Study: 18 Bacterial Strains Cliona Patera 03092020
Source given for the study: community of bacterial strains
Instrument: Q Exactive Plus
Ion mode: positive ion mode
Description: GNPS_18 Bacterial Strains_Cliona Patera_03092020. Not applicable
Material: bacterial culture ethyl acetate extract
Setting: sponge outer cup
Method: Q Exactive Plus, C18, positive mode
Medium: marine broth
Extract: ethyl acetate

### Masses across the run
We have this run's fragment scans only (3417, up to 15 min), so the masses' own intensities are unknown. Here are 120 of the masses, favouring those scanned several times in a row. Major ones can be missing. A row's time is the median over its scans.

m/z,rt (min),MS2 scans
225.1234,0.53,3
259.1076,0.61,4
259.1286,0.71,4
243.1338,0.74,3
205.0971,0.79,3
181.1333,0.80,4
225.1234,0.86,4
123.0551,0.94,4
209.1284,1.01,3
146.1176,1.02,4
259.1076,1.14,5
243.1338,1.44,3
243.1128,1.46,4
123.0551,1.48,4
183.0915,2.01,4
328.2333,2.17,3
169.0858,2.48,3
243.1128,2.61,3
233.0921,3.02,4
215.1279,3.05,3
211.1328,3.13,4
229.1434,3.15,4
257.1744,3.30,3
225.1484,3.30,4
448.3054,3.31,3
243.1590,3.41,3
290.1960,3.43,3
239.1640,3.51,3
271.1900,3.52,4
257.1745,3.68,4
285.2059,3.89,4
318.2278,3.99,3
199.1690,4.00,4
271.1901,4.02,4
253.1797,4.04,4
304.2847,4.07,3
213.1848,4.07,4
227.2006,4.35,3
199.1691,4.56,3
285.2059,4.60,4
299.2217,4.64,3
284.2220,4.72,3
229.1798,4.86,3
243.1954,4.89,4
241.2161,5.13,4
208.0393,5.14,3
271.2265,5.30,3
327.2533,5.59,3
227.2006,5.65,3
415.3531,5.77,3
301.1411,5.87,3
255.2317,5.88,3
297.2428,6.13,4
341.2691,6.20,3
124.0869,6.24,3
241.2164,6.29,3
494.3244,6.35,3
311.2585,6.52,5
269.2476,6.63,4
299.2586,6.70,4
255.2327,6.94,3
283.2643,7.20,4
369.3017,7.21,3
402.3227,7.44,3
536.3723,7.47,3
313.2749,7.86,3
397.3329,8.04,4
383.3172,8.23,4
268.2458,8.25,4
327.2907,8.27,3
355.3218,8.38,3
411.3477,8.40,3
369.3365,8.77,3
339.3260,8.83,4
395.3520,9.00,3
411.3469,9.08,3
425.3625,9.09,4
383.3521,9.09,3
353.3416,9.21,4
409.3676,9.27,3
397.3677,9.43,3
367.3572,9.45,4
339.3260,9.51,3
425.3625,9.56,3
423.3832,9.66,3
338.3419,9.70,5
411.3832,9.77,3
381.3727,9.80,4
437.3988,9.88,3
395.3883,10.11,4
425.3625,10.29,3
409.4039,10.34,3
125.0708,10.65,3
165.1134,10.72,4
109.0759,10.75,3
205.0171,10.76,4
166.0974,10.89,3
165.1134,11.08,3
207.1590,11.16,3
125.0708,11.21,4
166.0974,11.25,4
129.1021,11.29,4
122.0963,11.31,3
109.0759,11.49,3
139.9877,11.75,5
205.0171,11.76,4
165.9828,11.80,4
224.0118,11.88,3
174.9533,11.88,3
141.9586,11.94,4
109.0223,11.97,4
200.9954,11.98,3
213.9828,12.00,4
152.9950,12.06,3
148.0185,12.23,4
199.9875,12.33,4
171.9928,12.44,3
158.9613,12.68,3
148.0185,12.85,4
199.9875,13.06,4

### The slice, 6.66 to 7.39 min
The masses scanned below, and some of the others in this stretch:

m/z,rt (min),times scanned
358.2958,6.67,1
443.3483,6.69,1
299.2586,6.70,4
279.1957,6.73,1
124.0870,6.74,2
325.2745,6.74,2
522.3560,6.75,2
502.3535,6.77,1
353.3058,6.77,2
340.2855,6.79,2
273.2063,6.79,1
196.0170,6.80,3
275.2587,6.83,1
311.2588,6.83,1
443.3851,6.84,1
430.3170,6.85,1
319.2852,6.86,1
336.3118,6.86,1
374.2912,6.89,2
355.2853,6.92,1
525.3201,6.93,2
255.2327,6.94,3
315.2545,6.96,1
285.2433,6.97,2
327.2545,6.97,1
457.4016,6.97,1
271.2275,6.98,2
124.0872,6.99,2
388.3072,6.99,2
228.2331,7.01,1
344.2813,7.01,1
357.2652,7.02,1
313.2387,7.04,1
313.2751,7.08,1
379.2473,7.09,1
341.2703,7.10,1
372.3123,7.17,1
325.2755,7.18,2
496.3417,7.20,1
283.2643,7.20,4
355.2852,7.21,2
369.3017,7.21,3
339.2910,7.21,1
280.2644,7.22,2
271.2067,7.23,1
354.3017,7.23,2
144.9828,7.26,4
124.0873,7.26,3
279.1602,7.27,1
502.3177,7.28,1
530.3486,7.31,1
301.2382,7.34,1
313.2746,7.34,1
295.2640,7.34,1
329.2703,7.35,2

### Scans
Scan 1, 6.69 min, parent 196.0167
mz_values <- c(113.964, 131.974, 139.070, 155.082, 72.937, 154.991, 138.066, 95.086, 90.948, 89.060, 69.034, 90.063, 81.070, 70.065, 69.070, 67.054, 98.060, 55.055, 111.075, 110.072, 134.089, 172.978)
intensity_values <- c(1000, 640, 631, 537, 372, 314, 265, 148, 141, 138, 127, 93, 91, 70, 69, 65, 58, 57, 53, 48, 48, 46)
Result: Reads as iron adduct ion (FeC6H10N3O+).

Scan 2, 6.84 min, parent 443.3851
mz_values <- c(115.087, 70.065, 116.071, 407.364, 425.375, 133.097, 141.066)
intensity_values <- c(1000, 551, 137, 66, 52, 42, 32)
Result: C25H51N2O4+; most likely C25H50N2O4 as [M+H]+. No structure assigned. Likely class: Carboxylic acids and derivatives.
Ranked candidates for C25H50N2O4 [M+H]+: 0.20 CCCCCCCCCCCCCCCCCC(O)CC(=O)NC(CCCN)C(=O)O (in silico); 0.80 none of these
Fragment ions: 70.065 C4H8N+; 115.087 C5H11N2O+; 116.071 C5H10NO2+; 133.097 C5H13N2O2+; 407.364 C25H47N2O2+ (2 H2O lost); 425.375 C25H49N2O3+ (H2O lost)

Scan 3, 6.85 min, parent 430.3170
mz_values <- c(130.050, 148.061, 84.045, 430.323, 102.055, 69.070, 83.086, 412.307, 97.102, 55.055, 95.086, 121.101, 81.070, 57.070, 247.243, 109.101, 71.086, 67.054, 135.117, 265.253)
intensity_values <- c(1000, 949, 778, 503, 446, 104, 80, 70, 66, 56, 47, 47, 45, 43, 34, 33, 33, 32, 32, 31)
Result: Low-mass fragments fit 130.050 C5H8NO3+, 102.055 C4H8NO2+, 97.102 C7H13+, 84.045 C4H6NO+, 83.086 C6H11+, 69.070 C5H9+, 55.055 C4H7+. No confident formula. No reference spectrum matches.

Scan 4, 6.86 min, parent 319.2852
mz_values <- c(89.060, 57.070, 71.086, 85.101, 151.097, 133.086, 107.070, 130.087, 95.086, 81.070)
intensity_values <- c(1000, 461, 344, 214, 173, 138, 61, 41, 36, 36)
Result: Level 2: Triethylene Glycol Monododecyl Ether | C18H38O4 | [M+H]+ | CCCCCCCCCCCCOCCOCCOCCO Chain isomers are possible.
Fragment ions: 57.070 C4H9+; 71.086 C5H11+; 85.101 C6H13+; 107.070 C4H11O3+; 151.097 C6H15O4+ (C12H24 lost)

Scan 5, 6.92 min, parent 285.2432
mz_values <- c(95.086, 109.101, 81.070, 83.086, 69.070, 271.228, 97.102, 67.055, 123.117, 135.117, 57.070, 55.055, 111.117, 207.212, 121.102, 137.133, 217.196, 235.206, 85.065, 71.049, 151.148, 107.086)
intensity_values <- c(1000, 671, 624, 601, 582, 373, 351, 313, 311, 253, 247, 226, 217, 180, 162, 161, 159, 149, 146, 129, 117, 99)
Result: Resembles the [M+H]+ spectrum of FA 18:2;O (m/z 297.2424); the precursor differs by -C. (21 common, 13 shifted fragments) Formula C17H32O3, [M+H]+. The link is tentative.
Fragment ions: 55.055 C4H7+; 57.070 C4H9+; 67.055 C5H7+; 69.070 C5H9+; 71.049 C4H7O+; 81.070 C6H9+; 83.086 C6H11+; 85.065 C5H9O+; 95.086 C7H11+ (C10H22O3 lost); 97.102 C7H13+ (C10H20O3 lost); 107.086 C8H11+; 109.101 C8H13+ (C9H20O3 lost); 111.117 C8H15+ (C9H18O3 lost); 121.102 C9H13+; 123.117 C9H15+ (C8H18O3 lost); 135.117 C10H15+; 137.133 C10H17+ (C7H16O3 lost); 151.148 C11H19+ (C6H14O3 lost)

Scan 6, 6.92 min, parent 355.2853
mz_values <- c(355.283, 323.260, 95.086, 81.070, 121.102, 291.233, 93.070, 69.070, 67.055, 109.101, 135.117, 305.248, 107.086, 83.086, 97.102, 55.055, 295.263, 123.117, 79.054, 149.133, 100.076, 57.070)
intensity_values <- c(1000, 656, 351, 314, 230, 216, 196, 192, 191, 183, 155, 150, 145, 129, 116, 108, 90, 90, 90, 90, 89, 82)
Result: The ion is C21H39O4+.
Fragment ions: 55.055 C4H7+; 57.070 C4H9+; 67.055 C5H7+; 69.070 C5H9+; 79.054 C6H7+; 81.070 C6H9+; 83.086 C6H11+; 93.070 C7H9+; 95.086 C7H11+; 97.102 C7H13+; 107.086 C8H11+; 109.101 C8H13+; 121.102 C9H13+; 123.117 C9H15+; 135.117 C10H15+; 149.133 C11H17+; 291.233 C19H31O2+; 295.263 C19H35O2+ (C2H4O2 lost); 305.248 C20H33O2+; 323.260 C20H35O3+ (CH4O lost); 355.283 C21H39O4+ precursor

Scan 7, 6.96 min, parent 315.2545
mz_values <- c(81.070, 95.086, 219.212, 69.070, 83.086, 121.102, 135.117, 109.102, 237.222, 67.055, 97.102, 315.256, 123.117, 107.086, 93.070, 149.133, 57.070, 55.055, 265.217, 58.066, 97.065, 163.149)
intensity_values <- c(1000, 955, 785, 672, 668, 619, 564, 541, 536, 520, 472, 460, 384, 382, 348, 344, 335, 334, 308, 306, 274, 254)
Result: C18H35O4+; most likely C18H34O4 as [M+H]+. No structure assigned.
Fragment ions: 55.055 C4H7+; 57.070 C4H9+; 67.055 C5H7+; 69.070 C5H9+; 81.070 C6H9+; 83.086 C6H11+; 93.070 C7H9+; 95.086 C7H11+; 97.065 C6H9O+; 97.102 C7H13+; 107.086 C8H11+; 109.102 C8H13+; 121.102 C9H13+; 123.117 C9H15+ (C9H20O4 lost); 135.117 C10H15+; 149.133 C11H17+; 163.149 C12H19+; 219.212 C16H27+; 237.222 C16H29O+ (C2H6O3 lost); 265.217 C17H29O2+; 315.256 C18H35O4+ precursor

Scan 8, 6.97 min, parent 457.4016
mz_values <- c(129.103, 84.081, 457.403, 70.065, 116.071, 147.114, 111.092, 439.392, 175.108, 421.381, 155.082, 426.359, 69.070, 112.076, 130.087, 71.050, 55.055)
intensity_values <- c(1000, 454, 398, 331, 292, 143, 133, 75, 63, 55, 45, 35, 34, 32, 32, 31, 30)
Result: C26H53N2O4+; most likely C26H52N2O4 as [M+H]+. No structure assigned. Likely class: Carboxylic acids and derivatives.
Ranked candidates for C26H52N2O4 [M+H]+: 0.13 CCCCCCCCCCCCCCCCCC(O)CC(=O)NC(CCCCN)C(=O)O (in silico); 0.06 CCCCCCCCCCCCCCCCCCC(O)CC(=O)NC(CCCN)C(=O)O (in silico); 0.81 none of these
Fragment ions: 70.065 C4H8N+; 84.081 C5H10N+; 111.092 C6H11N2+; 116.071 C5H10NO2+; 129.103 C6H13N2O+; 147.114 C6H15N2O2+; 155.082 C7H11N2O2+; 175.108 C7H15N2O3+; 421.381 C26H49N2O2+ (2 H2O lost); 439.392 C26H51N2O3+ (H2O lost); 457.403 C26H53N2O4+ precursor

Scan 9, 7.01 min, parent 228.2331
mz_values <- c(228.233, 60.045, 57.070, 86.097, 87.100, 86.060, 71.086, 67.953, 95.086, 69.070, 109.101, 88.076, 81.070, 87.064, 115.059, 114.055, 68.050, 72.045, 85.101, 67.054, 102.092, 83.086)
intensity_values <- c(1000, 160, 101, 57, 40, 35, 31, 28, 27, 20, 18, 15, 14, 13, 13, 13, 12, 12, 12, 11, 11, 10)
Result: The ion is C14H30NO+.
Ranked candidates for C14H29NO [M+H]+: 0.12 N-dodecylacetamide, CCCCCCCCCCCCNC(C)=O; 0.88 none of these
Fragment ions: 57.070 C4H9+ (C10H21NO lost); 60.045 C2H6NO+ (C12H24 lost); 67.054 C5H7+; 68.050 C4H6N+; 69.070 C5H9+ (C9H21NO lost); 71.086 C5H11+ (C9H19NO lost); 72.045 C3H6NO+ (C11H24 lost); 81.070 C6H9+; 83.086 C6H11+ (C8H19NO lost); 85.101 C6H13+ (C8H17NO lost); 86.060 C4H8NO+ (C10H22 lost); 86.097 C5H12N+ (C9H18O lost); 88.076 C4H10NO+ (C10H20 lost); 95.086 C7H11+; 102.092 C5H12NO+ (C9H18 lost); 109.101 C8H13+; 228.233 C14H30NO+ precursor

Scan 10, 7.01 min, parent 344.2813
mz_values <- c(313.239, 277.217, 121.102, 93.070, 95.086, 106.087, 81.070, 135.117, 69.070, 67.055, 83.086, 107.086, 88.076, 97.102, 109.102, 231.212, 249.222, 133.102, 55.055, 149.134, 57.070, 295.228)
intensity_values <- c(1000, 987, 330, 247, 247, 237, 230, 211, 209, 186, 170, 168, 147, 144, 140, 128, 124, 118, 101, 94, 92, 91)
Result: The ion is C19H38NO4+.
Fragment ions: 55.055 C4H7+; 57.070 C4H9+; 67.055 C5H7+; 69.070 C5H9+; 81.070 C6H9+; 83.086 C6H11+; 93.070 C7H9+; 95.086 C7H11+; 97.102 C7H13+; 107.086 C8H11+; 109.102 C8H13+; 121.102 C9H13+; 133.102 C10H13+; 135.117 C10H15+; 231.212 C17H27+; 249.222 C17H29O+; 277.217 C18H29O2+; 295.228 C18H31O3+; 313.239 C18H33O4+ (CH5N lost)

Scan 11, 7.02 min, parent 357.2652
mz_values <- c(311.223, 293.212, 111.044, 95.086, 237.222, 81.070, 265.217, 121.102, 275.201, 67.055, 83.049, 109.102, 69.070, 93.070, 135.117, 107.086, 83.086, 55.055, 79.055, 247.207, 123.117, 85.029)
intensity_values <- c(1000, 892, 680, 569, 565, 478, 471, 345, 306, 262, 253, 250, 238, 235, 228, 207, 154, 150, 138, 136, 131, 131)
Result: C20H37O5+; most likely C20H36O5 as [M+H]+. No structure assigned.
Fragment ions: 55.055 C4H7+; 67.055 C5H7+; 69.070 C5H9+; 79.055 C6H7+; 81.070 C6H9+; 83.049 C5H7O+; 83.086 C6H11+; 85.029 C4H5O2+; 93.070 C7H9+; 95.086 C7H11+; 107.086 C8H11+; 109.102 C8H13+; 111.044 C6H7O2+; 121.102 C9H13+; 123.117 C9H15+; 135.117 C10H15+; 237.222 C16H29O+ (C4H8O4 lost); 247.207 C17H27O+; 265.217 C17H29O2+ (C3H8O3 lost); 275.201 C18H27O2+; 293.212 C18H29O3+; 311.223 C18H31O4+ (C2H6O lost)

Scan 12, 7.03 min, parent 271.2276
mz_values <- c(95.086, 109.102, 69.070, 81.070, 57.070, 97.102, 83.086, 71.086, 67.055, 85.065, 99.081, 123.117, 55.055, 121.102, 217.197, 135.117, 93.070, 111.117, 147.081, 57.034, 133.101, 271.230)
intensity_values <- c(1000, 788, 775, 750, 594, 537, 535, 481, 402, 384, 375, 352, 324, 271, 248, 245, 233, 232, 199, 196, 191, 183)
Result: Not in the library, but it fragments like FA 18:2;O offset by -26.0157 = -C2H2. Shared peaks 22, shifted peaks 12. Formula C16H30O3, [M+H]+. Suggests C2H2 fewer. The scaffold is a hypothesis.
Fragment ions: 55.055 C4H7+; 57.034 C3H5O+; 57.070 C4H9+; 67.055 C5H7+; 69.070 C5H9+; 71.086 C5H11+; 81.070 C6H9+ (C10H22O3 lost); 83.086 C6H11+ (C10H20O3 lost); 85.065 C5H9O+ (C11H22O2 lost); 93.070 C7H9+; 95.086 C7H11+ (C9H20O3 lost); 97.102 C7H13+ (C9H18O3 lost); 99.081 C6H11O+ (C10H20O2 lost); 109.102 C8H13+ (C8H18O3 lost); 111.117 C8H15+ (C8H16O3 lost); 121.102 C9H13+; 123.117 C9H15+ (C7H16O3 lost); 133.101 C10H13+; 135.117 C10H15+; 271.230 C16H31O3+ precursor

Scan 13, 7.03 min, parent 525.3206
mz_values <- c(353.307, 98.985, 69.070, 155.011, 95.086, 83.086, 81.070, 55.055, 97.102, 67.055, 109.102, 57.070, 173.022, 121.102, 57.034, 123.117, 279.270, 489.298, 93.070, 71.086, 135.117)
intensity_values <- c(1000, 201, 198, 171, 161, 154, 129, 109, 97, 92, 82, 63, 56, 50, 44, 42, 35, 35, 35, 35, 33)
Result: Tentatively the lipid LPG 19:1 (C25H49O9P, [M+H]+).
Fragment ions: 55.055 C4H7+; 57.034 C3H5O+; 57.070 C4H9+; 67.055 C5H7+; 69.070 C5H9+; 81.070 C6H9+; 83.086 C6H11+; 95.086 C7H11+; 97.102 C7H13+; 98.985 H4O4P+; 109.102 C8H13+; 121.102 C9H13+; 123.117 C9H15+; 155.011 C3H8O5P+; 173.022 C3H10O6P+; 353.307 C22H41O3+ (C3H9O6P lost)

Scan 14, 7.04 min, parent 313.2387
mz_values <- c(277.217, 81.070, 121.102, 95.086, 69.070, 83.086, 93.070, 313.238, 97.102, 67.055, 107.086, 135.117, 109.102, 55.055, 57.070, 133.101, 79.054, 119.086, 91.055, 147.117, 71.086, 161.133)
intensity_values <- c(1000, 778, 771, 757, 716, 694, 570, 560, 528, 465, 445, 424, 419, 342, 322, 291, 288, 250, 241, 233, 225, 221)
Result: Level 3: related to FA 18:2, with +O2 (+31.9898 Da). 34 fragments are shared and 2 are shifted. That gives C18H32O4 ([M+H]+). Suggests two more oxygens. The scaffold is a hypothesis.
Fragment ions: 57.070 C4H9+; 67.055 C5H7+; 69.070 C5H9+; 71.086 C5H11+; 81.070 C6H9+; 83.086 C6H11+; 91.055 C7H7+; 93.070 C7H9+; 95.086 C7H11+; 97.102 C7H13+; 107.086 C8H11+; 109.102 C8H13+; 119.086 C9H11+; 121.102 C9H13+ (C9H20O4 lost); 133.101 C10H13+; 135.117 C10H15+ (C8H18O4 lost); 147.117 C11H15+; 161.133 C12H17+; 277.217 C18H29O2+ (2 H2O lost); 313.238 C18H33O4+ precursor

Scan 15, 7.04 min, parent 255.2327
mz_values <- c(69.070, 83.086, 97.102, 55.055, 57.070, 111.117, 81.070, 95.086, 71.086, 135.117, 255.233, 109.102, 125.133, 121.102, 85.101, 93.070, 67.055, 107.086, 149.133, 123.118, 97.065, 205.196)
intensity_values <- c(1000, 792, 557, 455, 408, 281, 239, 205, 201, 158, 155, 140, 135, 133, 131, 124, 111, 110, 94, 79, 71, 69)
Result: The ion is C16H31O2+. Likely class: Fatty Acyls.
Fragment ions: 55.055 C4H7+; 57.070 C4H9+ (C12H22O2 lost); 67.055 C5H7+ (C11H24O2 lost); 69.070 C5H9+ (C11H22O2 lost); 71.086 C5H11+ (C11H20O2 lost); 81.070 C6H9+ (C10H22O2 lost); 83.086 C6H11+ (C10H20O2 lost); 85.101 C6H13+ (C10H18O2 lost); 93.070 C7H9+; 95.086 C7H11+ (C9H20O2 lost); 97.065 C6H9O+ (C10H22O lost); 97.102 C7H13+ (C9H18O2 lost); 107.086 C8H11+; 109.102 C8H13+ (C8H18O2 lost); 111.117 C8H15+ (C8H16O2 lost); 121.102 C9H13+; 123.118 C9H15+ (C7H16O2 lost); 125.133 C9H17+ (C7H14O2 lost); 135.117 C10H15+; 205.196 C15H25+; 255.233 C16H31O2+ precursor

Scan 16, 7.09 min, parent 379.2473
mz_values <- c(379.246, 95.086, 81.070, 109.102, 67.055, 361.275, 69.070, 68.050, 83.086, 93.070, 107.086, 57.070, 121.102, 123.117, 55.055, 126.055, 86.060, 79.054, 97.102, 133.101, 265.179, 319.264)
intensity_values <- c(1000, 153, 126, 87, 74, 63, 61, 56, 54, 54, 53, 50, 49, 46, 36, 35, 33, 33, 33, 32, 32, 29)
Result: Elutes with scan 11, and together they fit one molecule, C20H36O5, as [M+H]+ there and [M+Na]+ here. The ion is then C20H36NaO5+.
Fragment ions: 55.055 C4H7+; 57.070 C4H9+; 67.055 C5H7+; 69.070 C5H9+; 79.054 C6H7+; 81.070 C6H9+; 83.086 C6H11+; 93.070 C7H9+; 95.086 C7H11+; 97.102 C7H13+; 107.086 C8H11+; 109.102 C8H13+; 121.102 C9H13+; 123.117 C9H15+; 133.101 C10H13+; 265.179 C16H25O3+; 379.246 C20H36NaO5+ precursor

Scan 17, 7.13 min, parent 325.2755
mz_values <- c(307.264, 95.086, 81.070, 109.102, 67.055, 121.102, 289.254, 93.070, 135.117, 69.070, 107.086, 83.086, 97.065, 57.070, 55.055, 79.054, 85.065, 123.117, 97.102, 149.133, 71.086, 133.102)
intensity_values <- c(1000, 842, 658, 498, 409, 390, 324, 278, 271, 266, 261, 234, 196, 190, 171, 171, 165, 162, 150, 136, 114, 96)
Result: The ion is C20H37O3+.
Fragment ions: 55.055 C4H7+; 57.070 C4H9+; 67.055 C5H7+; 69.070 C5H9+; 71.086 C5H11+; 79.054 C6H7+; 81.070 C6H9+; 83.086 C6H11+; 85.065 C5H9O+; 93.070 C7H9+; 95.086 C7H11+; 97.065 C6H9O+; 97.102 C7H13+; 107.086 C8H11+; 109.102 C8H13+; 121.102 C9H13+; 123.117 C9H15+; 133.102 C10H13+; 135.117 C10H15+ (C10H22O3 lost); 149.133 C11H17+ (C9H20O3 lost); 289.254 C20H33O+ (2 H2O lost); 307.264 C20H35O2+ (H2O lost)

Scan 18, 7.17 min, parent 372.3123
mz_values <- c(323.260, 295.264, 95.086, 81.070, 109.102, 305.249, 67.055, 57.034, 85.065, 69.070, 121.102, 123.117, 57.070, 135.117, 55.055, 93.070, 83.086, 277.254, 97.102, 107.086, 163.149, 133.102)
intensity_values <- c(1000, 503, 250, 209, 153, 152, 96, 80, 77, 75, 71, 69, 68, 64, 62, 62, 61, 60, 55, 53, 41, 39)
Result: C21H42NO4+; most likely C21H38O4 as [M+NH4]+. No structure assigned.
Fragment ions: 55.055 C4H7+; 57.034 C3H5O+; 57.070 C4H9+; 67.055 C5H7+; 69.070 C5H9+; 81.070 C6H9+; 83.086 C6H11+; 85.065 C5H9O+; 93.070 C7H9+; 95.086 C7H11+; 97.102 C7H13+; 107.086 C8H11+; 109.102 C8H13+; 121.102 C9H13+; 123.117 C9H15+; 135.117 C10H15+; 163.149 C12H19+; 277.254 C19H33O+; 295.264 C19H35O2+ (C2H7NO2 lost); 305.249 C20H33O2+; 323.260 C20H35O3+

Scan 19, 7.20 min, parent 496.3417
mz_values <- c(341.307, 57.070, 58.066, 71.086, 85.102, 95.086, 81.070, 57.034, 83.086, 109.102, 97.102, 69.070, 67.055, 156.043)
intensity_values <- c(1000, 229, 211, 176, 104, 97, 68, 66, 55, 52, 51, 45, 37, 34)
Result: Level 4: C24H51NO7P+.
Fragment ions: 57.034 C3H5O+; 57.070 C4H9+; 58.066 C3H8N+; 69.070 C5H9+; 71.086 C5H11+; 81.070 C6H9+; 83.086 C6H11+; 85.102 C6H13+; 95.086 C7H11+; 97.102 C7H13+; 109.102 C8H13+; 341.307 C21H41O3+ (C3H10NO4P lost)

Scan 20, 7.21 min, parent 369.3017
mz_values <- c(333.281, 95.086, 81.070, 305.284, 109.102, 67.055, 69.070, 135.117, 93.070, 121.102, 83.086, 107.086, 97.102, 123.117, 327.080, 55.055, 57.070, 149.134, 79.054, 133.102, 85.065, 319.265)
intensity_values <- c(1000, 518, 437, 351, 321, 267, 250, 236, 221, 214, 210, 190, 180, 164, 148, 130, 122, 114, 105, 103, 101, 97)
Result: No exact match. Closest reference: Neodihydroprotolichesterinic acid, CC1C(=O)OC(CCCCCCCCCC(C)(C)C)C1C(=O)O ([M+H]+ 327.2530), shifted by +42.0470 (+C3H6). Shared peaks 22, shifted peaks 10. Likely C22H40O4, observed as [M+H]+. The formula is firmer than the structure.
Fragment ions: 55.055 C4H7+; 57.070 C4H9+; 67.055 C5H7+; 69.070 C5H9+; 79.054 C6H7+; 81.070 C6H9+; 83.086 C6H11+; 93.070 C7H9+; 95.086 C7H11+; 97.102 C7H13+; 107.086 C8H11+; 109.102 C8H13+; 121.102 C9H13+; 123.117 C9H15+; 133.102 C10H13+; 135.117 C10H15+; 149.134 C11H17+; 305.284 C21H37O+ (CH2O2 + H2O lost); 333.281 C22H37O2+ (2 H2O lost)

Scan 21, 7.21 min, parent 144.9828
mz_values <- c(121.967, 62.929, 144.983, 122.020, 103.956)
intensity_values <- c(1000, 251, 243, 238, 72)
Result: Likely inorganic or metal-containing ion.

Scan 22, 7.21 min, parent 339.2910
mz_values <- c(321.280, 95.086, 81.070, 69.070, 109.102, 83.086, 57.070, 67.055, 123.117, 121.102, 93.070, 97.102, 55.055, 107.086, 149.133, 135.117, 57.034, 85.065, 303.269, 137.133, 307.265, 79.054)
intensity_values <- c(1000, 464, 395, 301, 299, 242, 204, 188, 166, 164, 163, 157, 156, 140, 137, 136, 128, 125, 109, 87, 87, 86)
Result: The ion is C21H39O3+. Likely class: Fatty Acyls.
Fragment ions: 55.055 C4H7+; 57.034 C3H5O+; 57.070 C4H9+; 67.055 C5H7+; 69.070 C5H9+; 79.054 C6H7+; 81.070 C6H9+; 83.086 C6H11+; 85.065 C5H9O+; 93.070 C7H9+; 95.086 C7H11+; 97.102 C7H13+; 107.086 C8H11+; 109.102 C8H13+; 121.102 C9H13+; 123.117 C9H15+; 135.117 C10H15+; 137.133 C10H17+; 149.133 C11H17+ (C10H22O3 lost); 303.269 C21H35O+ (2 H2O lost); 307.265 C20H35O2+ (CH4O lost); 321.280 C21H37O2+ (H2O lost)

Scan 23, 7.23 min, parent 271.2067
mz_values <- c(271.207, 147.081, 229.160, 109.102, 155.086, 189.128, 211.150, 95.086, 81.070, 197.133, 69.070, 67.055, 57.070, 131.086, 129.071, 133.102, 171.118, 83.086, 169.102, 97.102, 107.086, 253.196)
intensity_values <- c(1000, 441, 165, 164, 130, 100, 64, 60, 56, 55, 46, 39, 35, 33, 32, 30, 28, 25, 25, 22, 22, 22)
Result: The ion is C19H27O+.
Ranked candidates for C19H26O [M+H]+: 0.07 CC(C)c1ccc2c(c1)C(=O)CC1C(C)CCCC21C (in silico); 0.05 1,1,4a-trimethyl-7-propan-2-yl-3,4-dihydro-2H-fluoren-9-ol, CC(C)c1ccc2c(c1)C(O)=C1C(C)(C)CCCC12C; 0.88 none of these
Fragment ions: 57.070 C4H9+; 67.055 C5H7+; 69.070 C5H9+; 81.070 C6H9+ (C13H18O lost); 83.086 C6H11+ (C13H16O lost); 95.086 C7H11+ (C12H16O lost); 97.102 C7H13+ (C12H14O lost); 107.086 C8H11+ (C11H16O lost); 109.102 C8H13+ (C11H14O lost); 129.071 C10H9+ (C9H18O lost); 131.086 C10H11+ (C9H16O lost); 133.102 C10H13+ (C9H14O lost); 147.081 C10H11O+ (C9H16 lost); 155.086 C12H11+ (C7H16O lost); 169.102 C13H13+ (C6H14O lost); 171.118 C13H15+ (C6H12O lost); 189.128 C13H17O+ (C6H10 lost); 197.133 C15H17+ (C4H10O lost); 229.160 C16H21O+ (C3H6 lost); 253.196 C19H25+ (H2O lost); 271.207 C19H27O+ precursor

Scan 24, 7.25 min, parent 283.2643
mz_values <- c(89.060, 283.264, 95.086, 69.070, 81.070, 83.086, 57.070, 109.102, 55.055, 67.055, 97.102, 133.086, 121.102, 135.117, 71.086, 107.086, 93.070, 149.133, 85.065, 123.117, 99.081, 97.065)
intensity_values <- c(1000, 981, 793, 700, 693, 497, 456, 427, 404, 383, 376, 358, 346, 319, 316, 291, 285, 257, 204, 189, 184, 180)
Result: C18H35O2+; most likely C18H34O2 as [M+H]+. No structure assigned.
Fragment ions: 55.055 C4H7+; 57.070 C4H9+; 67.055 C5H7+; 69.070 C5H9+; 71.086 C5H11+; 81.070 C6H9+; 83.086 C6H11+; 85.065 C5H9O+ (C13H26O lost); 93.070 C7H9+; 95.086 C7H11+ (C11H24O2 lost); 97.065 C6H9O+ (C12H26O lost); 97.102 C7H13+ (C11H22O2 lost); 99.081 C6H11O+ (C12H24O lost); 107.086 C8H11+; 109.102 C8H13+ (C10H22O2 lost); 121.102 C9H13+; 123.117 C9H15+ (C9H20O2 lost); 135.117 C10H15+; 149.133 C11H17+; 283.264 C18H35O2+ precursor

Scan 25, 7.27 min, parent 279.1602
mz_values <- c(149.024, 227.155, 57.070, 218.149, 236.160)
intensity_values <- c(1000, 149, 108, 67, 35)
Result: C16H23O4+; most likely C16H22O4 as [M+H]+. No structure assigned. Likely class: Benzene and substituted derivatives.
Fragment ions: 57.070 C4H9+; 149.024 C8H5O3+ (C8H18O lost)

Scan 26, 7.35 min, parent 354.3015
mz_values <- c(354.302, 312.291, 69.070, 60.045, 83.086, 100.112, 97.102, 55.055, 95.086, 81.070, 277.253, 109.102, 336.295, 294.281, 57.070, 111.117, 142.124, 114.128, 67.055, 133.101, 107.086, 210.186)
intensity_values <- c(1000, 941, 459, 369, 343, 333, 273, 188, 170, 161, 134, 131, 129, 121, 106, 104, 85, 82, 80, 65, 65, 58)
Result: C21H40NO3+; most likely C21H39NO3 as [M+H]+. No structure assigned.
Fragment ions: 55.055 C4H7+; 57.070 C4H9+; 60.045 C2H6NO+; 67.055 C5H7+; 69.070 C5H9+; 81.070 C6H9+; 83.086 C6H11+; 95.086 C7H11+; 97.102 C7H13+; 100.112 C6H14N+; 107.086 C8H11+; 109.102 C8H13+; 111.117 C8H15+; 114.128 C7H16N+; 133.101 C10H13+; 142.124 C8H16NO+; 210.186 C13H24NO+ (C8H16O2 lost); 277.253 C19H33O+ (C2H7NO2 lost); 294.281 C19H36NO+ (C2H4O2 lost); 312.291 C19H38NO2+ (C2H2O lost); 354.302 C21H40NO3+ precursor

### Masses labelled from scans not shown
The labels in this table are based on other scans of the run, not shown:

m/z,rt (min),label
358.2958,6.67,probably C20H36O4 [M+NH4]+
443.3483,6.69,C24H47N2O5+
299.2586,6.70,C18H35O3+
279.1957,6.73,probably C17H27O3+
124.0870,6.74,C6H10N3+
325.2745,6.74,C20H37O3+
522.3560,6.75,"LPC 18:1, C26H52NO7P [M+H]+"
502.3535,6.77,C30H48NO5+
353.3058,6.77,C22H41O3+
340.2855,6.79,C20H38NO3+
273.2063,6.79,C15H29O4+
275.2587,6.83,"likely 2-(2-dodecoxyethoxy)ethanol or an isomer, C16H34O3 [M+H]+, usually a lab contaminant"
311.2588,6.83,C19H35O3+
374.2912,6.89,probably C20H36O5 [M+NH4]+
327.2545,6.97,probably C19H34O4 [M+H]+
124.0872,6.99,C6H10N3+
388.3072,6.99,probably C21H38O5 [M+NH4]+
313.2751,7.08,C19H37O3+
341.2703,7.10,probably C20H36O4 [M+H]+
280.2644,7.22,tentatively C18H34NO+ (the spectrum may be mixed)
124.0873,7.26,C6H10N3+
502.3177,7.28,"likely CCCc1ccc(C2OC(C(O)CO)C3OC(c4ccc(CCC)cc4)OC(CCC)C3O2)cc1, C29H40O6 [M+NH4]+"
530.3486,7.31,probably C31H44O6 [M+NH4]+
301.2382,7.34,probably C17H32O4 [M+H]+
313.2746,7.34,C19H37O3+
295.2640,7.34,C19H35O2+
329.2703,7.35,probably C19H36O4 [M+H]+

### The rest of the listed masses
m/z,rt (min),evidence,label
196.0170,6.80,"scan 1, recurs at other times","probably an iron adduct ion (perhaps background, or a peak's tail)"
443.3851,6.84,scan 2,probably C25H50N2O4 [M+H]+
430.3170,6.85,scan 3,no label
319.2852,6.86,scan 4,"putatively Triethylene Glycol Monododecyl Ether or an isomer, C18H38O4 [M+H]+, usually a lab contaminant"
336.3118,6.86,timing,"probably [M+NH4]+ of the molecule that gives 319.2852 (putatively Triethylene Glycol Monododecyl Ether or an isomer), usually a lab contaminant"
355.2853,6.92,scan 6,C21H39O4+
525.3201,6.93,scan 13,"tentatively LPG 19:1, C25H49O9P [M+H]+"
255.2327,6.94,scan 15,C16H31O2+
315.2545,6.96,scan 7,probably C18H34O4 [M+H]+
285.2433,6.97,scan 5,probably C17H32O3 [M+H]+
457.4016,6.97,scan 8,probably C26H52N2O4 [M+H]+
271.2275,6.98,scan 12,probably C16H30O3 [M+H]+
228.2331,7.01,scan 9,C14H30NO+
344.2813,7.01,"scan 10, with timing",probably [M+NH4]+ of the molecule that gives 327.2545 (C19H34O4)
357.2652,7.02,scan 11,probably C20H36O5 [M+H]+
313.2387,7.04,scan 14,probably C18H32O4 [M+H]+
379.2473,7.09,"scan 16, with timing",probably [M+Na]+ of the molecule that gives 357.2652 (C20H36O5)
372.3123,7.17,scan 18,probably C21H38O4 [M+NH4]+
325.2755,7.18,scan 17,C20H37O3+
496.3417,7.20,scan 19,C24H51NO7P+
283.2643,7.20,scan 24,probably C18H34O2 [M+H]+
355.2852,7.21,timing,probably [M+H]+ of the molecule that gives 372.3123 (C21H38O4)
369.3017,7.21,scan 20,probably C22H40O4 [M+H]+
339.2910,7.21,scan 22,C21H39O3+
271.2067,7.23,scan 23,C19H27O+
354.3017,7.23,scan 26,probably C21H39NO3 [M+H]+
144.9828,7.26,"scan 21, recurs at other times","probably an inorganic or metal-containing ion (perhaps background, or a peak's tail)"
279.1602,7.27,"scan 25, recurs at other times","probably C16H22O4 [M+H]+ (perhaps background, or a peak's tail)"

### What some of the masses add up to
- At 6.86 min, 2 masses probably come from one molecule, putatively Triethylene Glycol Monododecyl Ether or an isomer (C18H38O4), usually a lab contaminant: 319.2852 [M+H]+ and 336.3118 [M+NH4]+.
- At 6.97 min, 2 masses probably come from one molecule, C19H34O4: 327.2545 [M+H]+ and 344.2813 [M+NH4]+.
- At 7.02 min, 2 masses probably come from one molecule, C20H36O5: 357.2652 [M+H]+ and 379.2473 [M+Na]+.
- At 7.17 min, 2 masses probably come from one molecule, C21H38O4: 372.3123 [M+NH4]+ and 355.2852 [M+H]+.